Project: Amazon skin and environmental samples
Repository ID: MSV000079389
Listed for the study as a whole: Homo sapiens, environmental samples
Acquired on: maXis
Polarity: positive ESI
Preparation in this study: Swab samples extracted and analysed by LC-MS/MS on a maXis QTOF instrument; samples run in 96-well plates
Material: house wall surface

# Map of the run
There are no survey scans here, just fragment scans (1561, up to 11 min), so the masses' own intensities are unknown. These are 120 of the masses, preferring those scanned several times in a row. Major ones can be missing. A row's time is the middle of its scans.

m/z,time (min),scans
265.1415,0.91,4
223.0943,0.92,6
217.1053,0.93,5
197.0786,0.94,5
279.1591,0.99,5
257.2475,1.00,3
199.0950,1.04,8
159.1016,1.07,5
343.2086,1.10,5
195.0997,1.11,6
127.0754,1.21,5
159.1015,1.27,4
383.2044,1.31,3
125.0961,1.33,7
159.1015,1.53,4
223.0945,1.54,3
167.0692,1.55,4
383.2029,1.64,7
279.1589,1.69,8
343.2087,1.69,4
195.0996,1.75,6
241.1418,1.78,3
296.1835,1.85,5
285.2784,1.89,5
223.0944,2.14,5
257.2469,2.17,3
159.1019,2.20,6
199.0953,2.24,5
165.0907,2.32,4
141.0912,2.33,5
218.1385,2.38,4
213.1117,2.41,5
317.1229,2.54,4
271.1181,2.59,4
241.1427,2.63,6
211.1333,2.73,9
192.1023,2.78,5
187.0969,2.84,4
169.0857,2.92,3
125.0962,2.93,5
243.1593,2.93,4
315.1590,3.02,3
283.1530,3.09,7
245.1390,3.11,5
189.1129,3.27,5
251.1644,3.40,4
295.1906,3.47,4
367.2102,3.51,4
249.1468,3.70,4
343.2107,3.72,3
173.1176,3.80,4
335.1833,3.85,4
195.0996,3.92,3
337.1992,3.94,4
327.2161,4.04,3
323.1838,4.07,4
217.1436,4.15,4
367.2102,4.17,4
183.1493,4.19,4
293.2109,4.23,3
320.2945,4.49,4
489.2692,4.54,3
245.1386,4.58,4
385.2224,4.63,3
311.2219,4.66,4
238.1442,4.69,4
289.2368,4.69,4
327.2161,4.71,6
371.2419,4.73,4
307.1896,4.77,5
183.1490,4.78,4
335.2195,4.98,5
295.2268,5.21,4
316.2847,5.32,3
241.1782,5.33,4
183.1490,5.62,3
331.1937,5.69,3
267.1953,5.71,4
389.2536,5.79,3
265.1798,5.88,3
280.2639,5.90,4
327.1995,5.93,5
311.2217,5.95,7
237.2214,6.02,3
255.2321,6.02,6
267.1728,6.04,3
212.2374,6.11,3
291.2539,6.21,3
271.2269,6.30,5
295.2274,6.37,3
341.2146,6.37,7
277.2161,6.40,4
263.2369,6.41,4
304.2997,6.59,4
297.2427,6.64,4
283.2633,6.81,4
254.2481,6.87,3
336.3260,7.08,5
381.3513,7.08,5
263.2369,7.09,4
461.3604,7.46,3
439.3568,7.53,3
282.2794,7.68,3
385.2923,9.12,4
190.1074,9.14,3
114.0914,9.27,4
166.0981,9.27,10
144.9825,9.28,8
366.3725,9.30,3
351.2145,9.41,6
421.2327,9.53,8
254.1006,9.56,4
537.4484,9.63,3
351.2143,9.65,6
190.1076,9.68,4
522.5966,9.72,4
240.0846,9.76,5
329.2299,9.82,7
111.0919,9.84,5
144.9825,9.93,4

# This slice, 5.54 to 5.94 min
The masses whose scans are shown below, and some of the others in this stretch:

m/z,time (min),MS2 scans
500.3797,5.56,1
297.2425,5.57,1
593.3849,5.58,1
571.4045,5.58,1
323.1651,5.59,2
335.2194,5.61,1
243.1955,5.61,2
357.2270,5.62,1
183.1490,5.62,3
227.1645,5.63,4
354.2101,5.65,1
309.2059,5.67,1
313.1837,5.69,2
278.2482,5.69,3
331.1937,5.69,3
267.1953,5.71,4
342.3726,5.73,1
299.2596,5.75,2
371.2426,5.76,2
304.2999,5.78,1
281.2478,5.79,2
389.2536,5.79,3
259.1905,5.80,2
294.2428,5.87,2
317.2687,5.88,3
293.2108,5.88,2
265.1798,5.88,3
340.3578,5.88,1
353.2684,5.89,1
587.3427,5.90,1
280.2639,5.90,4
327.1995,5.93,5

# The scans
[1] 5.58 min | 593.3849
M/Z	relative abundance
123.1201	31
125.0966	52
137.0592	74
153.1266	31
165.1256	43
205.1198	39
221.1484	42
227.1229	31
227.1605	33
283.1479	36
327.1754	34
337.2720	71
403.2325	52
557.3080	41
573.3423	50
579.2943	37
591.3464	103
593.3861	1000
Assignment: Fragments with one fitting formula: 125.0966 C8H13O+. No confident formula. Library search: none.

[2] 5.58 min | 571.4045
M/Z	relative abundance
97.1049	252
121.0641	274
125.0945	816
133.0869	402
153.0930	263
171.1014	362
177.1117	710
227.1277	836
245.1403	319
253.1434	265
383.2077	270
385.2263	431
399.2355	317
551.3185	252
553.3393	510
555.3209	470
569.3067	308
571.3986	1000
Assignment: Fragments with one fitting formula: 133.0869 C6H13O3+. Possible markers: 133.0869 (polyethylene glycol unit). No confident formula. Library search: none.

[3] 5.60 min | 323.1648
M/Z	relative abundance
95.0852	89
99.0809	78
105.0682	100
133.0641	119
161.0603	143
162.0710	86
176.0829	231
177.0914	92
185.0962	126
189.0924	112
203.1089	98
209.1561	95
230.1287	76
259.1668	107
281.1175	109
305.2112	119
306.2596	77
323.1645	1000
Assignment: Tentative composition C21H23O3+.

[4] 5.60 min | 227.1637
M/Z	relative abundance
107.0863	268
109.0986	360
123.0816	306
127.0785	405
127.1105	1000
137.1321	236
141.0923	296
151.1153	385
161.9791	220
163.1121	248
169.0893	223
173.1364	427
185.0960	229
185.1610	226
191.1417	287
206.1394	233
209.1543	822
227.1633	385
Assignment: Ion formula C13H23O3+; adduct and structure open. This scan alone may not settle the call. Much of the strong signal is not assigned to this ion.

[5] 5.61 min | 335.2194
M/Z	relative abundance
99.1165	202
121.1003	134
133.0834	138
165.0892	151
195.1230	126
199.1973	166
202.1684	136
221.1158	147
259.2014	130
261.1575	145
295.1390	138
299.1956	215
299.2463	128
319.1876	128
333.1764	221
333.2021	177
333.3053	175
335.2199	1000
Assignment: Tentative composition C18H32NaO4+. This scan alone may not settle the call.

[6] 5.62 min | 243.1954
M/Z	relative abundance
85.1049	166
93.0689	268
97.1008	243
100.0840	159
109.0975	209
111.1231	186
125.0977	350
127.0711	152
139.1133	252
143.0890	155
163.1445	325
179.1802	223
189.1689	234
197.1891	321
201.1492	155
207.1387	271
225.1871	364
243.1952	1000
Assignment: Ion formula C14H27O3+; adduct and structure open. Much of the strong signal is not assigned to this ion.

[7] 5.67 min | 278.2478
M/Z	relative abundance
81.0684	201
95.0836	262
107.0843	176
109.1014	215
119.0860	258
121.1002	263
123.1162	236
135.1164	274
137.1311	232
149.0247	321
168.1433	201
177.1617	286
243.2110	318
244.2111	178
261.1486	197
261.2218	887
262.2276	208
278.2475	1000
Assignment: Ion formula C18H32NO+; adduct and structure open.

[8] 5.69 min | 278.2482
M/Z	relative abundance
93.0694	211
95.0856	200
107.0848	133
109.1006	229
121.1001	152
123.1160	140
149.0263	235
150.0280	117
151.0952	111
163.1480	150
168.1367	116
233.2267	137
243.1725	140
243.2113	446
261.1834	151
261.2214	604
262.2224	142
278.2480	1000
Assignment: Tentatively the lipid FA 18:3 amide (C18H31NO, [M+H]+).

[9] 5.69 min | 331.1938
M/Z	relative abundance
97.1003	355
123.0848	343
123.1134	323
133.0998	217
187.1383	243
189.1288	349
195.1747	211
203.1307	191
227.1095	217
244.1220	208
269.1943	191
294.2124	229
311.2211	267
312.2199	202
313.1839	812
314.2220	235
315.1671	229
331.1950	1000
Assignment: Mass differences fit H2O to 313.1839. Fragments with one fitting formula: 97.1003 C7H13+. No confident formula. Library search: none.

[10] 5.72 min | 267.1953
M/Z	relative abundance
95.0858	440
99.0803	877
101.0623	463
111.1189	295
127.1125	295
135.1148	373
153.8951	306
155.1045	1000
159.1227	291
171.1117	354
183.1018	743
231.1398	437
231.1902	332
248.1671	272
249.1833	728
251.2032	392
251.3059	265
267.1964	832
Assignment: Tentative composition C16H27O3+. Much of the strong signal is not assigned to this ion.

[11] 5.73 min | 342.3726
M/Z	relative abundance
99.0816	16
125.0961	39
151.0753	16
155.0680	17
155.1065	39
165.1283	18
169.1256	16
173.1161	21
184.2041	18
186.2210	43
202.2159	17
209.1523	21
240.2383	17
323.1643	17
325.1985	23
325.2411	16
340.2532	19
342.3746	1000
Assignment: No confident formula. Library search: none.

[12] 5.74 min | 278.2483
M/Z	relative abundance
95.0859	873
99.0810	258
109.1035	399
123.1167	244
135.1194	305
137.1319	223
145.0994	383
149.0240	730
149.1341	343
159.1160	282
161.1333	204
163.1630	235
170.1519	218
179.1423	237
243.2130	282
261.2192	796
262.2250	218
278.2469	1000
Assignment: Tentatively the lipid FA 18:3 amide (C18H31NO, [M+H]+).

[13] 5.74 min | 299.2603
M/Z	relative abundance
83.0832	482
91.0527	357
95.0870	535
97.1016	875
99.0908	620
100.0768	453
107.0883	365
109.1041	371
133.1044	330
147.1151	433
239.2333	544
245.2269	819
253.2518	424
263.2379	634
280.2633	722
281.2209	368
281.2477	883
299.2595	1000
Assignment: Tentative composition C18H35O3+. Much of the strong signal is not assigned to this ion.

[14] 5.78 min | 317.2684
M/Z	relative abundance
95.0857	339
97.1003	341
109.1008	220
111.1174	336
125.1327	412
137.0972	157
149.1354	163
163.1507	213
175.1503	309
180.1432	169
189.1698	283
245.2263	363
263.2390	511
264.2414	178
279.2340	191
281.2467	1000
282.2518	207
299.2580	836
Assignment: Ion formula C18H37O4+; adduct and structure open.

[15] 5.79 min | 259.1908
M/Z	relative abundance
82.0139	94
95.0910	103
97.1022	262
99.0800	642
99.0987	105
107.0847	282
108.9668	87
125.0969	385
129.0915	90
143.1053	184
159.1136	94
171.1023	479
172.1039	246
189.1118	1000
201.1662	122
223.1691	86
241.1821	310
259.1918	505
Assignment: Ion formula C14H27O4+; adduct and structure open. Confidence 0.95.
Peak formulas, by exact mass:
- m/z 97.1022 C7H13+
- m/z 99.0800 C6H11O+
- m/z 107.0847 C8H11+
- m/z 125.0969 C8H13O+
- m/z 129.0915 C7H13O2+
- m/z 171.1023 C9H15O3+ (C5H12O lost)
- m/z 189.1118 C9H17O4+ (C5H10 lost)
- m/z 223.1691 C14H23O2+ (2 H2O lost)
- m/z 259.1918 C14H27O4+ (precursor)

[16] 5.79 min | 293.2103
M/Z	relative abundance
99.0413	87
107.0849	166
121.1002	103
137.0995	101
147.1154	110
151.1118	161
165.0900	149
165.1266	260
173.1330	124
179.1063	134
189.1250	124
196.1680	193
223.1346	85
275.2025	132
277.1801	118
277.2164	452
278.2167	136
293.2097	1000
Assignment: Ion formula C18H29O3+; adduct and structure open. This scan alone may not settle the call.

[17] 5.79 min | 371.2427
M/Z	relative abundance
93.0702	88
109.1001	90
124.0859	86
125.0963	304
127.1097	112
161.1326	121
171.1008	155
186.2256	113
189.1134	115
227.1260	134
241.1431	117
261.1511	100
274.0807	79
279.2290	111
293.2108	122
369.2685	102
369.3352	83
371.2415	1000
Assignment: Tentative composition C20H35O6+. This scan alone may not settle the call.

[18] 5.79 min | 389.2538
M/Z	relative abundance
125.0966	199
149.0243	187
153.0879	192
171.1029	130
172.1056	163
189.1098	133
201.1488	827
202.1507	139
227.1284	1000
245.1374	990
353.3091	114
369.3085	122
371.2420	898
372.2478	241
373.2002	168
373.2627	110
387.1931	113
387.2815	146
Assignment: Tentative composition C20H37O7+. Confidence 0.77.
Peak formulas, by exact mass:
- m/z 125.0966 C8H13O+
- m/z 149.0243 C8H5O3+
- m/z 201.1488 C11H21O3+
- m/z 227.1284 C12H19O4+
- m/z 245.1374 C12H21O5+
- m/z 371.2420 C20H35O6+ (H2O lost)
Candidates for C20H36O7 [M+H]+, with the chance of each:
- 0.13 CCCCOC(=O)C(C)CC(C)(CC)C(=O)OCC(O)COC(=O)CCC
- 0.04 Scleroketide B, CCCCCCCC(=O)OC1C(C)OC(C)(C(O)C(C)C(=O)O)C(O)C1C
- 0.83 none of these

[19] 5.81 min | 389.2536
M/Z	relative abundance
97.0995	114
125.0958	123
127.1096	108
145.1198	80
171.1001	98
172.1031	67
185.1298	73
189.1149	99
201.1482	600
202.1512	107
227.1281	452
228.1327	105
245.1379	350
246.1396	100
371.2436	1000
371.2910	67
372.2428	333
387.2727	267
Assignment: Tentative composition C20H37O7+. This scan alone may not settle the call. Confidence 0.76.
Peak formulas, by exact mass:
- m/z 125.0958 C8H13O+
- m/z 201.1482 C11H21O3+
- m/z 227.1281 C12H19O4+
- m/z 245.1379 C12H21O5+
- m/z 371.2436 C20H35O6+ (H2O lost)
Candidates for C20H36O7 [M+H]+, with the chance of each:
- 0.21 Scleroketide B, CCCCCCCC(=O)OC1C(C)OC(C)(C(O)C(C)C(=O)O)C(O)C1C
- 0.07 CCCCOC(=O)C(C)CC(C)(CC)C(=O)OCC(O)COC(=O)CCC
- 0.03 CCCCC(O)C=CCOC1C(C)OC(=O)C(C)C(O)C(C)(O)C(O)C1C
- 0.69 none of these

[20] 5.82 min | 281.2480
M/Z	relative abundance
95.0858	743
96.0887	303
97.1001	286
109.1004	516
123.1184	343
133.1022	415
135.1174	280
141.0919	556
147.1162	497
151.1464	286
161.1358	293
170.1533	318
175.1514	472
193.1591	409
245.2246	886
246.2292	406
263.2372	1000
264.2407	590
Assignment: Ion formula C18H33O2+; adduct and structure open.

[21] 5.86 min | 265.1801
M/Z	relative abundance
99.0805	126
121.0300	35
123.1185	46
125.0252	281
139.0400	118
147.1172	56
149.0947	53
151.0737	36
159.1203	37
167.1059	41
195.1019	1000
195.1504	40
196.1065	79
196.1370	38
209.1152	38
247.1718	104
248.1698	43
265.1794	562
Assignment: C16H25O3+; most likely C16H24O3 as [M+H]+. No structure assigned. This scan alone may not settle the call. Confidence 0.72.
Peak formulas, by exact mass:
- m/z 99.0805 C6H11O+
- m/z 139.0400 C7H7O3+
- m/z 147.1172 C11H15+
- m/z 167.1059 C10H15O2+ (C6H10O lost)
- m/z 195.1019 C11H15O3+ (C5H10 lost)
- m/z 265.1794 C16H25O3+ (precursor)

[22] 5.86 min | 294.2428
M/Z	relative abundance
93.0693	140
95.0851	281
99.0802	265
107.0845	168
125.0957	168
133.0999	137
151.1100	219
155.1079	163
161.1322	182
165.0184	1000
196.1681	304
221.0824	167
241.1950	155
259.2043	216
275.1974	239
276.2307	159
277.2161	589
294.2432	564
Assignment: Ion formula C18H32NO2+; adduct and structure open.

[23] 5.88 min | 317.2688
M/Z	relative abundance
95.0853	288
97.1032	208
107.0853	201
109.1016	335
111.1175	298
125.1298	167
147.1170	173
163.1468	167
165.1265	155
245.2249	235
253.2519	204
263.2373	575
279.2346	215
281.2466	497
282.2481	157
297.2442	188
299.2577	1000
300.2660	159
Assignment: C18H37O4+; most likely C18H36O4 as [M+H]+. No structure assigned. Confidence 1.00. Class: Fatty Acyls.
Peak formulas, by exact mass:
- m/z 95.0853 C7H11+
- m/z 107.0853 C8H11+
- m/z 109.1016 C8H13+
- m/z 111.1175 C8H15+
- m/z 147.1170 C11H15+
- m/z 165.1265 C11H17O+
- m/z 245.2249 C18H29+
- m/z 253.2519 C17H33O+ (CH2O2 + H2O lost)
- m/z 263.2373 C18H31O+ (3 H2O lost)
- m/z 281.2466 C18H33O2+ (2 H2O lost)
- m/z 299.2577 C18H35O3+ (H2O lost)
Candidates for C18H36O4 [M+H]+, with the chance of each:
- 0.16 9,10-Dihydroxystearic acid, CCCCCCCCC(O)C(O)CCCCCCCC(=O)O
- 0.84 none of these

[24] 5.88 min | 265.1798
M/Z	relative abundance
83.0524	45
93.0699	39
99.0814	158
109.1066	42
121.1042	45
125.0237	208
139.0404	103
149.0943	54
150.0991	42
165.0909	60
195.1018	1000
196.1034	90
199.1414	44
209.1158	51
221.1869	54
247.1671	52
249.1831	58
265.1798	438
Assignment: C16H25O3+; most likely C16H24O3 as [M+H]+. No structure assigned. Confidence 0.77.
Peak formulas, by exact mass:
- m/z 99.0814 C6H11O+
- m/z 125.0237 C6H5O3+
- m/z 165.0909 C10H13O2+
- m/z 195.1018 C11H15O3+ (C5H10 lost)
- m/z 265.1798 C16H25O3+ (precursor)

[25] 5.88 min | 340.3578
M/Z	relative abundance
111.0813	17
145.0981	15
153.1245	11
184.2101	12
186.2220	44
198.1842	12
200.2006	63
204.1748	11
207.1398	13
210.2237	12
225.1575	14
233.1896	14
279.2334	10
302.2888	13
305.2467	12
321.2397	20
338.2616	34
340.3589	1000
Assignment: Tentative composition C22H46NO+.

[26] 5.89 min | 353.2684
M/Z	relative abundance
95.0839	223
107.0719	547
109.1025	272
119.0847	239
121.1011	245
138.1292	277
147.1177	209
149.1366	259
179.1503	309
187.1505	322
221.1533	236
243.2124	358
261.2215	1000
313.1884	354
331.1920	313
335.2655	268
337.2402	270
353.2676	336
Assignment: Tentative composition C21H37O4+. This scan alone may not settle the call. Much of the strong signal is not assigned to this ion.

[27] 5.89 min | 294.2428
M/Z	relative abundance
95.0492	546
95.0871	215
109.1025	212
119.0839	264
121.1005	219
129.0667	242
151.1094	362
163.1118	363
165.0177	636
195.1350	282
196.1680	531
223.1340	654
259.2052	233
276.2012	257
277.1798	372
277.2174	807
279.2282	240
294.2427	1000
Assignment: Ion formula C18H32NO2+; adduct and structure open.

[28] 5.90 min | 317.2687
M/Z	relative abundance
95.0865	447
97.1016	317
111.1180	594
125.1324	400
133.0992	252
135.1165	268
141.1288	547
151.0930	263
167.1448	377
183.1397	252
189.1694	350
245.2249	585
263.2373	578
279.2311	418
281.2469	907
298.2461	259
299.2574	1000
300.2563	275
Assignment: Ion formula C18H37O4+; adduct and structure open.

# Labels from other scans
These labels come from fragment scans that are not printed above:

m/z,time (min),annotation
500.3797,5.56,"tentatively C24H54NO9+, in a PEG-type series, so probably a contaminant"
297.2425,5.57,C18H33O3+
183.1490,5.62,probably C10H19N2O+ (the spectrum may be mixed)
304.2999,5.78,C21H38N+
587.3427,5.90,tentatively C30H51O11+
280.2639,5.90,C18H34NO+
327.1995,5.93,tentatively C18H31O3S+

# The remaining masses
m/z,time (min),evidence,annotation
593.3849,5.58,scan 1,unknown
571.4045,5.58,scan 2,unknown
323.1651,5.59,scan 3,tentatively C21H23O3+
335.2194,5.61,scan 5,tentatively C18H32NaO4+
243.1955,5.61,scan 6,probably C14H27O3+ (the spectrum may be mixed)
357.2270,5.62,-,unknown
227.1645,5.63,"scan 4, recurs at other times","probably C13H23O3+ (the spectrum may be mixed) (perhaps background, or a peak's tail)"
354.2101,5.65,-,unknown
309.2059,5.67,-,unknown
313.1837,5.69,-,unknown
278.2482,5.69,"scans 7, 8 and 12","tentatively FA 18:3 amide, C18H31NO [M+H]+"
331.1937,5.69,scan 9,unknown
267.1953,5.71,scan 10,tentatively C16H27O3+ (the spectrum may be mixed)
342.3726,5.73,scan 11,unknown
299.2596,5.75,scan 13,tentatively C18H35O3+ (the spectrum may be mixed)
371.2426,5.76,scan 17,tentatively C20H35O6+
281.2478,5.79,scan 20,probably C18H33O2+
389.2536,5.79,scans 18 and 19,tentatively C20H37O7+
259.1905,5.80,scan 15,C14H27O4+
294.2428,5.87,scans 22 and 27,probably C18H32NO2+
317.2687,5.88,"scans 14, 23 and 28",probably C18H36O4 [M+H]+
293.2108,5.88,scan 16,probably C18H29O3+
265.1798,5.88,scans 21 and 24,probably C16H24O3 [M+H]+
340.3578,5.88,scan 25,tentatively C22H46NO+
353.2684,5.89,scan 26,tentatively C21H37O4+ (the spectrum may be mixed)